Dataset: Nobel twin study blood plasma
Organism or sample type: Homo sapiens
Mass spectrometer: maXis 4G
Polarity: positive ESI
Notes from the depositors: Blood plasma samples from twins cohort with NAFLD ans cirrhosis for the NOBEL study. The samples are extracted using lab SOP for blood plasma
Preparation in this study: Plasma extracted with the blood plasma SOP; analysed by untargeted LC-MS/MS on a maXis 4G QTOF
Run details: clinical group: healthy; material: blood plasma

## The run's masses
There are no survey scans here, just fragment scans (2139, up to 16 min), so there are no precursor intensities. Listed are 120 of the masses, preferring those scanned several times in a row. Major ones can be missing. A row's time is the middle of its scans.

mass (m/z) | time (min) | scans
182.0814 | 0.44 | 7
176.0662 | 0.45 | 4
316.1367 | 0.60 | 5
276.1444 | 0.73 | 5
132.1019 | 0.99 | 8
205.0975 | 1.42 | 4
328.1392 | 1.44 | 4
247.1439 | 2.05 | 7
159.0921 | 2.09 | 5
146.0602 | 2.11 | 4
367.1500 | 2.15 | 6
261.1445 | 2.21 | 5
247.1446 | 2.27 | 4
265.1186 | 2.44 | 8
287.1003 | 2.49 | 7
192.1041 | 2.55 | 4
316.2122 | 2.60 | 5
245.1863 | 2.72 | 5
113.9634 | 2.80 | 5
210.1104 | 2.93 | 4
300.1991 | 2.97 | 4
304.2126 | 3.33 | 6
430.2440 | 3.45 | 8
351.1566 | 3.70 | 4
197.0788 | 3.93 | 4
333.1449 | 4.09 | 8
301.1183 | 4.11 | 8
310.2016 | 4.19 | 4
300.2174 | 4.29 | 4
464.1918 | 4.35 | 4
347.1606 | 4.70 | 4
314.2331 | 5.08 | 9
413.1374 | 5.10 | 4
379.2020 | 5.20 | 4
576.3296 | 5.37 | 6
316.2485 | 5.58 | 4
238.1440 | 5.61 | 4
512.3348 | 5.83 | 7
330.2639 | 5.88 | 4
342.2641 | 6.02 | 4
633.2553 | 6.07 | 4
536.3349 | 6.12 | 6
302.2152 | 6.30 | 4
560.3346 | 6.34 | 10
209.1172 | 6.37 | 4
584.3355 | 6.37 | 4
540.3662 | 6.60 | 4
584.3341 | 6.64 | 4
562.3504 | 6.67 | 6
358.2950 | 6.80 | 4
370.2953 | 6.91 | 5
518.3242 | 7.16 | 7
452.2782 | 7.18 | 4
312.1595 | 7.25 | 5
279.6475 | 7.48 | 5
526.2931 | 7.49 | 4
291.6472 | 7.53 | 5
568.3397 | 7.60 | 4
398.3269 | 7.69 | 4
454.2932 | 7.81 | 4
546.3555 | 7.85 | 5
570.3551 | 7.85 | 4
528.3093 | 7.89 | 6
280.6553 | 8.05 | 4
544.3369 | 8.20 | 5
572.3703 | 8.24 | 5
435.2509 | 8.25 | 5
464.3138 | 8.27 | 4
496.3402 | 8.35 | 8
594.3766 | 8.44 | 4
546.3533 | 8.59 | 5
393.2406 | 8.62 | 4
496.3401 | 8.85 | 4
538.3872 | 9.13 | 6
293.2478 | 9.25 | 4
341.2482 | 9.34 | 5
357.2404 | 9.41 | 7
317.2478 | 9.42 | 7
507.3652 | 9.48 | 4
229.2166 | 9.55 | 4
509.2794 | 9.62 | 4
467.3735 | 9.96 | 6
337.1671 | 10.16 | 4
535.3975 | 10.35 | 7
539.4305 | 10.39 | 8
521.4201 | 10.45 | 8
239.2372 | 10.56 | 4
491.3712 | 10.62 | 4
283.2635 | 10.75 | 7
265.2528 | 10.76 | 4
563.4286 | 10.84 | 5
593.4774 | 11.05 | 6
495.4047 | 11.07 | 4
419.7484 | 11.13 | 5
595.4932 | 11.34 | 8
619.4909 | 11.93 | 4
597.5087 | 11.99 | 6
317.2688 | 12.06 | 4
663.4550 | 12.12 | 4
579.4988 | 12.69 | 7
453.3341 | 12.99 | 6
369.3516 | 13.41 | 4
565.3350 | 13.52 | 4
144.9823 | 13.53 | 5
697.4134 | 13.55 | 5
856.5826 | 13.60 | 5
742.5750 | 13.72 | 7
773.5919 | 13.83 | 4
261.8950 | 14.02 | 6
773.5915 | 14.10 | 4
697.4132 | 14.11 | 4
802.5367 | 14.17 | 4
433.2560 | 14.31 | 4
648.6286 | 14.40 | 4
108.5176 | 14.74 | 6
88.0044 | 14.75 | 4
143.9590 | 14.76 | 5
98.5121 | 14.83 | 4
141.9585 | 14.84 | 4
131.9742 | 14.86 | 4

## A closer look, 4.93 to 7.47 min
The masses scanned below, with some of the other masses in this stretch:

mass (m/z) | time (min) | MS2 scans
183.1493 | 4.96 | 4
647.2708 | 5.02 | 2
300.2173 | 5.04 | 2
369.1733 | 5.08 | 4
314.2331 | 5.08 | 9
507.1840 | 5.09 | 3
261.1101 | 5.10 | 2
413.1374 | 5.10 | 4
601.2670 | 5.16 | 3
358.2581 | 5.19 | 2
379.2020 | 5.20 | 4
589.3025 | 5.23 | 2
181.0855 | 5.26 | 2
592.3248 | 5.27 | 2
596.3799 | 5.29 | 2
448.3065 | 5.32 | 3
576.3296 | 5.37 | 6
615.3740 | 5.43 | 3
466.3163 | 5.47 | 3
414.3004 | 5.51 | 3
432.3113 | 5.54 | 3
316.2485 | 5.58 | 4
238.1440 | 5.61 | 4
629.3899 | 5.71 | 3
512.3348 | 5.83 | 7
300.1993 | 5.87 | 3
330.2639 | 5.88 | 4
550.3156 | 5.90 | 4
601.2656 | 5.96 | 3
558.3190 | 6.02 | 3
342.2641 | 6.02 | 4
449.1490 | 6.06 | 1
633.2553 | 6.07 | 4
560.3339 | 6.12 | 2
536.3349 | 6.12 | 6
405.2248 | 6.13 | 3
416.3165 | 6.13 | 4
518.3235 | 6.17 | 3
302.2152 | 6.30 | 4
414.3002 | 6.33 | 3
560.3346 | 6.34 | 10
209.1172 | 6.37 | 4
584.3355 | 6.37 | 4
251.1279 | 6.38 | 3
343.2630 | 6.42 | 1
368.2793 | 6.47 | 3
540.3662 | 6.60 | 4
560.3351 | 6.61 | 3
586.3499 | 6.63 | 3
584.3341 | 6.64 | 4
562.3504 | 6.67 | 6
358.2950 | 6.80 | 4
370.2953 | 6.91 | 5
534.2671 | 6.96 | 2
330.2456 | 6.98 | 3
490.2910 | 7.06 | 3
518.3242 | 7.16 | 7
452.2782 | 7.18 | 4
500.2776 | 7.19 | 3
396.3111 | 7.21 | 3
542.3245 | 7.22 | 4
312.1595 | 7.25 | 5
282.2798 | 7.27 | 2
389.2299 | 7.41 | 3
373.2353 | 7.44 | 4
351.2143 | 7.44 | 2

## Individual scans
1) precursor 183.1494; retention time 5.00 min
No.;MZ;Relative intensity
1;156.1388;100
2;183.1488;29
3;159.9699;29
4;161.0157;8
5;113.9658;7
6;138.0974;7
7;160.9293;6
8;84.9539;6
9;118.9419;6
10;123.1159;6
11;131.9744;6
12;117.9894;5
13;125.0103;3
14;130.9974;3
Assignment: Likely formula C10H18N2O ([M+H]+, ion C10H19N2O+). This scan alone may not settle the call.
Annotated peaks: m/z 183.1488 C10H19N2O+ precursor | m/z 156.1388 C9H18NO+

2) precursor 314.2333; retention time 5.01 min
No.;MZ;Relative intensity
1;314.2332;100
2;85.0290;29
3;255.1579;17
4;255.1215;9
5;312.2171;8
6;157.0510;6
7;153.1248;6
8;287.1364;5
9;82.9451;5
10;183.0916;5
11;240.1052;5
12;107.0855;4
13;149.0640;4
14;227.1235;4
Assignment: Ion formula probably C17H32NO4+.

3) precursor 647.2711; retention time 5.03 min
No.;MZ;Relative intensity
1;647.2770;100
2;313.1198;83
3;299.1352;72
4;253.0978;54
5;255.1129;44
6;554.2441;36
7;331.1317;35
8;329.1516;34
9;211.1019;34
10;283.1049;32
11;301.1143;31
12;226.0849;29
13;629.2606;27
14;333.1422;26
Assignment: Precursor loses H2O to 629.2606.

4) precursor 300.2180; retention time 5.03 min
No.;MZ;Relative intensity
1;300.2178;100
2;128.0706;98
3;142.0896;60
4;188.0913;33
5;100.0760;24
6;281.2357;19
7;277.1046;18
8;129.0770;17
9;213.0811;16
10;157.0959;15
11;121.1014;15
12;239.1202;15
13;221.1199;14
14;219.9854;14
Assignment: Ion formula probably C16H30NO4+. This scan alone may not settle the call. Much of the strong signal is not assigned to this ion.

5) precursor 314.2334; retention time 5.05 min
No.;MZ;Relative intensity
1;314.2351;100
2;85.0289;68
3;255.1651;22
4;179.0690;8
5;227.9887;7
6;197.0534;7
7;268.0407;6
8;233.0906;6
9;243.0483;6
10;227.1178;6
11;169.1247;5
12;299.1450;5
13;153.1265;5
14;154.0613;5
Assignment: By mass alone: 85.0289 C4H5O2+.

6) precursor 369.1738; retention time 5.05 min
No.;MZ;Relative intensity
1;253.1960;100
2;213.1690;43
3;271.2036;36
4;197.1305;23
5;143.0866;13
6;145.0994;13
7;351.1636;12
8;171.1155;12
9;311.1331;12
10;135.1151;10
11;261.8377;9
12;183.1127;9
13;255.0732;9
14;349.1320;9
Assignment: Ion formula probably C19H29O5S+.

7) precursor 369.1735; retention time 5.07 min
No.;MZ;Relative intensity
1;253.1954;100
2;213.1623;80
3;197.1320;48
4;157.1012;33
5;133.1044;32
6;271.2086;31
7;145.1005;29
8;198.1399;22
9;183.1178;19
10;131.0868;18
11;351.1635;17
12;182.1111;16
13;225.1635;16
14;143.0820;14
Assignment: Ion formula C19H29O5S+; adduct and structure open.

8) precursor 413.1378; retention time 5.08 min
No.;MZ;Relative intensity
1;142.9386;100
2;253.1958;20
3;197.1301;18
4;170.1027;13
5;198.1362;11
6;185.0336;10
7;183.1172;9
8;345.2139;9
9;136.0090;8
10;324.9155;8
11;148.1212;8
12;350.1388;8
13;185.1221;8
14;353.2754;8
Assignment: No annotation.

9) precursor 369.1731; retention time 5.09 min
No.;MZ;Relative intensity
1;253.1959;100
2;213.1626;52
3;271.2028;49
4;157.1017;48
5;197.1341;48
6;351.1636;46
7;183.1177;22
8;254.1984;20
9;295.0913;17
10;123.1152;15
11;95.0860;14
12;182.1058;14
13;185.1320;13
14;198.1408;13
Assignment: [M+H]+ of C19H28O5S; best candidate, uncertain: dehydroepiandrosterone sulfate, CC12CCC3C(CC=C4CC(OS(=O)(=O)O)CCC43C)C1CCC2=O.

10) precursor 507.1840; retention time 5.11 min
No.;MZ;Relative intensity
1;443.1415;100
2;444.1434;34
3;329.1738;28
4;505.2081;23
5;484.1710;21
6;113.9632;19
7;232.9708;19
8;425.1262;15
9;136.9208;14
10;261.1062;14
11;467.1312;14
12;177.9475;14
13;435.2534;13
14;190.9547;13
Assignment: Not annotated.

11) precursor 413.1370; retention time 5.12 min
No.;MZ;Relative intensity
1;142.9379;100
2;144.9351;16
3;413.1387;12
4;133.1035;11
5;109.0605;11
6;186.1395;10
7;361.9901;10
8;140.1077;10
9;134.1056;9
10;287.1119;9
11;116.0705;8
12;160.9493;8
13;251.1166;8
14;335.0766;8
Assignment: Elutes with scan 9, and the two masses fit one molecule, C19H28O5S, as [M+H]+ there and [M+2Na-H]+ here. Going by this scan only: By mass alone: 140.1077 C8H14NO+, 116.0705 C5H10NO2+.

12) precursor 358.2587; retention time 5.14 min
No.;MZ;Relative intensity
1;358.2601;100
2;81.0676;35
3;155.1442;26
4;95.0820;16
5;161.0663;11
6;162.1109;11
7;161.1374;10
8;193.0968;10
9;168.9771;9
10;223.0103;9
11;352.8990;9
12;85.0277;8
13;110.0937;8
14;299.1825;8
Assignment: Ion formula probably C19H36NO5+. This scan alone may not settle the call.

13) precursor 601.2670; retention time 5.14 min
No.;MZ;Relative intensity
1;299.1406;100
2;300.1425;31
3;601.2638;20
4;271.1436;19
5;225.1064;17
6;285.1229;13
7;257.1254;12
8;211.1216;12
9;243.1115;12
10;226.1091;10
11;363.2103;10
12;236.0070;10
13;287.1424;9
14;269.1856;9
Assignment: Likely formula C33H36N4O7 ([M+H]+, ion C33H37N4O7+). This scan alone may not settle the call.
Chance of each structure for C33H36N4O7 [M+H]+: C=CC1=C(C)C(=Cc2[nH]c(Cc3[nH]c(C=C4NC(=O)C(C)=C4C=C)c(C)c3CCC(=O)O)c(CCC(=O)O)c2C)[NH+]([O-])C1=O, p=0.07 | C=CC1=C(C)C(=Cc2[nH]c(Cc3[nH]c(C=C4NC(=O)C(C)=C4C4CO4)c(C)c3CCC(=O)O)c(CCC(=O)O)c2C)NC1=O (in silico), p=0.04 | none of these, p=0.89
Annotated peaks: m/z 601.2638 C33H37N4O7+ precursor | m/z 363.2103 C28H27+ | m/z 299.1406 C17H19N2O3+ | m/z 287.1424 C21H19O+ | m/z 285.1229 C16H17N2O3+ | m/z 271.1436 C16H19N2O2+ | m/z 269.1856 C14H25N2O3+ | m/z 257.1254 C10H17N4O4+

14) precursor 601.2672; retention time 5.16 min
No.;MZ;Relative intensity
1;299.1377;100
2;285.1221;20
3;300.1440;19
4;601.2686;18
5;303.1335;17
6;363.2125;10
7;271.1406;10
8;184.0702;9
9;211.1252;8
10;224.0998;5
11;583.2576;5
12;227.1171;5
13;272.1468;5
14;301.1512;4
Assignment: Likely formula C33H36N4O7 ([M+H]+, ion C33H37N4O7+). Class: Tetrapyrroles and derivatives. This scan alone may not settle the call.
Chance of each structure for C33H36N4O7 [M+H]+: C=CC1=C(C)C(=Cc2[nH]c(Cc3[nH]c(C=C4NC(=O)C(C)=C4C=C)c(C)c3CCC(=O)O)c(CCC(=O)O)c2C)[NH+]([O-])C1=O, p=0.07 | C=CC1=C(C)C(=Cc2[nH]c(Cc3[nH]c(C=C4NC(=O)C(C)=C4C4CO4)c(C)c3CCC(=O)O)c(CCC(=O)O)c2C)NC1=O (in silico), p=0.04 | none of these, p=0.89
Annotated peaks: m/z 601.2686 C33H37N4O7+ precursor | m/z 583.2576 C33H35N4O6+ | m/z 303.1335 C16H19N2O4+ | m/z 301.1512 C12H21N4O5+ | m/z 299.1377 C14H21NO6+• | m/z 285.1221 C13H19NO6+• | m/z 271.1406 C11H19N4O4+ | m/z 227.1171 C14H15N2O+

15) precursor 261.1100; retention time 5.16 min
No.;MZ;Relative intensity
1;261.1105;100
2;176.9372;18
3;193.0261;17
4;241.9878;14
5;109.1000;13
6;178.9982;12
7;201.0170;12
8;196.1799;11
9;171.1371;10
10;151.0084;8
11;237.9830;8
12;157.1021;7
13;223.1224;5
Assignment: Ion formula probably C13H18NaO4+. This scan alone may not settle the call.

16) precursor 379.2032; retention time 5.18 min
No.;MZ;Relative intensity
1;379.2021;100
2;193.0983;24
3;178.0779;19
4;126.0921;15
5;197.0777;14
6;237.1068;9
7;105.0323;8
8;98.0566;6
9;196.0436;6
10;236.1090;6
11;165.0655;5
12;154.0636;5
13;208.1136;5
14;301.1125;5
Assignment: Ion formula C23H27N2O3+; adduct and structure open. This scan alone may not settle the call.

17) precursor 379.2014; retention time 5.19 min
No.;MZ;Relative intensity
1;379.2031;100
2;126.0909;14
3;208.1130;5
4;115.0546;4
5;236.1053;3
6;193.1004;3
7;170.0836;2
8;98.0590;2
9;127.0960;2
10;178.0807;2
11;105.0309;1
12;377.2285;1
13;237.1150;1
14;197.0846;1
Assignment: Likely formula C23H26N2O3 ([M+H]+, ion C23H27N2O3+).
Chance of each structure for C23H26N2O3 [M+H]+: O=C(OC1C[N+]2([O-])CCC1CC2)N1CCc2ccccc2C1c1ccccc1, p=0.39 | O=C(OC1CN2CCC1C(O)C2)N1CCc2ccccc2C1c1ccccc1 (in silico), p=0.08 | none of these, p=0.53
Annotated peaks: m/z 379.2031 C23H27N2O3+ precursor | m/z 208.1130 C15H14N+ | m/z 193.1004 C15H13+ | m/z 170.0836 C11H10N2+• | m/z 126.0909 C7H12NO+ | m/z 115.0546 C9H7+

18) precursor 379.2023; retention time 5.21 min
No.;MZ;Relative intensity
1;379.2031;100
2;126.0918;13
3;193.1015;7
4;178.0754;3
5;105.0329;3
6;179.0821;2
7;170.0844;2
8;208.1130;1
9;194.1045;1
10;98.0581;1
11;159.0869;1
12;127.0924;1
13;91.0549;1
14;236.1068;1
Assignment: Likely formula C23H26N2O3 ([M+H]+, ion C23H27N2O3+).
Annotated peaks: m/z 379.2031 C23H27N2O3+ precursor | m/z 236.1068 C16H14NO+ | m/z 208.1130 C15H14N+ | m/z 193.1015 C15H13+ | m/z 179.0821 C9H11N2O2+ | m/z 170.0844 C11H10N2+• | m/z 126.0918 C7H12NO+ | m/z 105.0329 C7H5O+ | m/z 91.0549 C7H7+

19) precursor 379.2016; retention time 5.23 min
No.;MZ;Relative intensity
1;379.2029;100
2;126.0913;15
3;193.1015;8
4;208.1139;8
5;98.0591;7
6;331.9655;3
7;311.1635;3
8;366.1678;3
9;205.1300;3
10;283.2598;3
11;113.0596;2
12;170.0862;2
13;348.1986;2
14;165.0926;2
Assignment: Ion formula probably C23H27N2O3+.

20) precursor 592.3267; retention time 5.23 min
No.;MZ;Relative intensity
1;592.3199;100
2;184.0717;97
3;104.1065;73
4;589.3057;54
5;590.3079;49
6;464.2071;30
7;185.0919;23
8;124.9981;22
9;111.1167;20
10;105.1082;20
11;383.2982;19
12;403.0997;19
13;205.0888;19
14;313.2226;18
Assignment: By mass alone: 111.1167 C8H15+, 104.1065 C5H14NO+. Commonly read as 104.1065 (choline), though other structures fit.

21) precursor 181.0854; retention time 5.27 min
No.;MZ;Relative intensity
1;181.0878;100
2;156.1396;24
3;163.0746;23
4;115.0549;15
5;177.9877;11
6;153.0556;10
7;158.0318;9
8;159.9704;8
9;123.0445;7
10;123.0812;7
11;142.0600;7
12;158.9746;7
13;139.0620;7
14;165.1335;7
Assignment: Precursor loses H2O to 163.0746. By mass alone: 123.0812 C8H11O+, 123.0445 C7H7O2+, 115.0549 C9H7+.

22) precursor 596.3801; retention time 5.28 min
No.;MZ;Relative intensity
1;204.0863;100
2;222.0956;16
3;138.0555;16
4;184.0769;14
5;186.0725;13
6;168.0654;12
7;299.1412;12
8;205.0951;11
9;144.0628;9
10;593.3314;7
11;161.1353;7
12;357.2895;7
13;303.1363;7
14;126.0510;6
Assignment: Likely formula C32H53NO9 ([M+H]+, ion C32H54NO9+).
Annotated peaks: m/z 204.0863 C8H14NO5+ | m/z 168.0654 C8H10NO3+ | m/z 138.0555 C7H8NO2+

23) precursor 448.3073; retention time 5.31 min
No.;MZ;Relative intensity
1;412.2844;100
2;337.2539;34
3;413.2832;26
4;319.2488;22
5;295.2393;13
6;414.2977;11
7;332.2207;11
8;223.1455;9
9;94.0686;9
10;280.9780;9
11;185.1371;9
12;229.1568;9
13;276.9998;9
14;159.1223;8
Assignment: Likely formula C26H41NO5 ([M+H]+, ion C26H42NO5+).
Annotated peaks: m/z 412.2844 C26H38NO3+ | m/z 337.2539 C24H33O+ | m/z 319.2488 C17H35O5+

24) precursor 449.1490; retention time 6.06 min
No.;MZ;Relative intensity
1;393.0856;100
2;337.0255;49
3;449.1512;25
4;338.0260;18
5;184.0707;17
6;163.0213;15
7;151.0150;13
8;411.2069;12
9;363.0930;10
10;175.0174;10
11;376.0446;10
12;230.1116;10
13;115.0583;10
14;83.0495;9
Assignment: Precursor loses C4H8 to 393.0856. By mass alone: 83.0495 C5H7O+. Candidate ion formulas, none certain: C20H25N4O6S+, score 0.15.

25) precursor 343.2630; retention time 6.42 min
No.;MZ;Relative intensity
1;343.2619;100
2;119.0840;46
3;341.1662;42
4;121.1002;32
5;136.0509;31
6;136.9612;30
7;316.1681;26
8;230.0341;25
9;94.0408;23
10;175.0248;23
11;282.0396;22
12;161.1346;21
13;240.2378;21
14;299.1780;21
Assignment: Ion formula probably C23H35O2+. This scan alone may not settle the call. Much of the strong signal is not assigned to this ion.

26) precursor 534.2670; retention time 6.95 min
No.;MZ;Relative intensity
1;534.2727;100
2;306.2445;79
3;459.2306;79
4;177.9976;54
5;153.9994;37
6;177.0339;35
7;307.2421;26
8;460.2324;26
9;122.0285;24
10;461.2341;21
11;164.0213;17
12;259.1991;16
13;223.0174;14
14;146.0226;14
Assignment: No annotation.

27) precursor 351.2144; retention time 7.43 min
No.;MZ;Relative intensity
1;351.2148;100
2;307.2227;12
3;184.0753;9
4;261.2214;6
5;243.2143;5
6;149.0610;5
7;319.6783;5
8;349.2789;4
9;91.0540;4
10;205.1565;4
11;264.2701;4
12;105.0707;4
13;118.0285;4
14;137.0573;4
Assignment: Precursor loses C6H10O4 to 205.1565. By mass alone: 105.0707 C8H9+, 91.0540 C7H7+. Commonly read as 91.0540 (benzyl or tropylium), though other structures fit.

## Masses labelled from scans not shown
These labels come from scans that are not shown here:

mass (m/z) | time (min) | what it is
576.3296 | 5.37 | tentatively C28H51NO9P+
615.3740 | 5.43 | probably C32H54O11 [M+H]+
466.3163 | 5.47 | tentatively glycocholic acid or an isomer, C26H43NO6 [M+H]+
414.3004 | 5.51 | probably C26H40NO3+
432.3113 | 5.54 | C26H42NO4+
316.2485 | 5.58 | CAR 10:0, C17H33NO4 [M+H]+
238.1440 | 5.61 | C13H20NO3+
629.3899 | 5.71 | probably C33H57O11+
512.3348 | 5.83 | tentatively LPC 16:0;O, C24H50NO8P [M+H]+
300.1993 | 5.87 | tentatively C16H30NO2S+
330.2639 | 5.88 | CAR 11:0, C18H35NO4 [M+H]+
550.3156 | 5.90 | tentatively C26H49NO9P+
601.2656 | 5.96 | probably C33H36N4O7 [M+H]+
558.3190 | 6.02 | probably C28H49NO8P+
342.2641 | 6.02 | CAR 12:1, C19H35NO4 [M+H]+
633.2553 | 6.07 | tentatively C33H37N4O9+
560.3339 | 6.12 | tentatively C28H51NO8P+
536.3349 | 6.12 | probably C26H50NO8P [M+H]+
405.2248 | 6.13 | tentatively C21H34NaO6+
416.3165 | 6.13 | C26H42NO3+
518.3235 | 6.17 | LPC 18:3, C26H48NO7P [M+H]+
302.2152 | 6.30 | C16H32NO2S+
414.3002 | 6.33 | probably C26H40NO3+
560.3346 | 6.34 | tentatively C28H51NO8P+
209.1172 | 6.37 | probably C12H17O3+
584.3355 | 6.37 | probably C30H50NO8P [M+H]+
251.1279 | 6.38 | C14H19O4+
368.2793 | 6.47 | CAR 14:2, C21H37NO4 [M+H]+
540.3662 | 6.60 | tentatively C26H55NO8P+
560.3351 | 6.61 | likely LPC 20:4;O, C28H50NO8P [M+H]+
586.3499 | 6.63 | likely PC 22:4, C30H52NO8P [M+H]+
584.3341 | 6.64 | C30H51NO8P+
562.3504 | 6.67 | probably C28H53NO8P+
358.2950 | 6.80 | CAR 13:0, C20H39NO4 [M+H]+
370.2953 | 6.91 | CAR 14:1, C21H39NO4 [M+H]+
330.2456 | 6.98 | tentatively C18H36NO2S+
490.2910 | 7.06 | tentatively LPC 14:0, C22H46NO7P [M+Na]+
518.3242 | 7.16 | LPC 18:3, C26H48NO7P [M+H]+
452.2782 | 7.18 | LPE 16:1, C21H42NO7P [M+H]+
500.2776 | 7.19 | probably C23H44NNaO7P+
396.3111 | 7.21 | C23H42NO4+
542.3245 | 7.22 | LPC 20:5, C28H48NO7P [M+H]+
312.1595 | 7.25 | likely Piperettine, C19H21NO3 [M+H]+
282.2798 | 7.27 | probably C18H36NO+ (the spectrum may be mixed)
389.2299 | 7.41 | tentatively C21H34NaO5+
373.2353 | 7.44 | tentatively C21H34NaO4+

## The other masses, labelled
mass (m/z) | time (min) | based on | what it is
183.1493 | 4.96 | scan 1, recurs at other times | probably C10H18N2O [M+H]+ (perhaps background, or a peak's tail)
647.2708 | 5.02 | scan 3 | not assigned
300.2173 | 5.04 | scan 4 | tentatively C16H30NO4+ (the spectrum may be mixed)
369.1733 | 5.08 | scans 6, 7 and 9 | tentatively dehydroepiandrosterone sulfate, C19H28O5S [M+H]+
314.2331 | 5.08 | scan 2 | tentatively C17H32NO4+
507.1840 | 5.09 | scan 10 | not assigned
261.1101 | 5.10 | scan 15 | tentatively C13H18NaO4+
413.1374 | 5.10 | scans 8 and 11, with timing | probably [M+2Na-H]+ of the molecule that gives 369.1733 (tentatively dehydroepiandrosterone sulfate)
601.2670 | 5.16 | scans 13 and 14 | probably C33H36N4O7 [M+H]+
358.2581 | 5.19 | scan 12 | tentatively C19H36NO5+
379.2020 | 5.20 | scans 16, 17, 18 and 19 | probably C23H26N2O3 [M+H]+
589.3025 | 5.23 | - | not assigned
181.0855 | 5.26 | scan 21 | not assigned
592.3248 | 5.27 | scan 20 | not assigned
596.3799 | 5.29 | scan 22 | probably C32H53NO9 [M+H]+
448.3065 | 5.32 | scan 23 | probably C26H41NO5 [M+H]+
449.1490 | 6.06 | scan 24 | not assigned
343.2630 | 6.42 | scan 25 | tentatively C23H35O2+ (the spectrum may be mixed)
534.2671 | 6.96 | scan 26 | not assigned
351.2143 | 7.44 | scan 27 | not assigned

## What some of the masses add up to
- At 5.08 min, 2 masses probably come from one molecule, tentatively dehydroepiandrosterone sulfate (C19H28O5S): 369.1733 [M+H]+ and 413.1374 [M+2Na-H]+.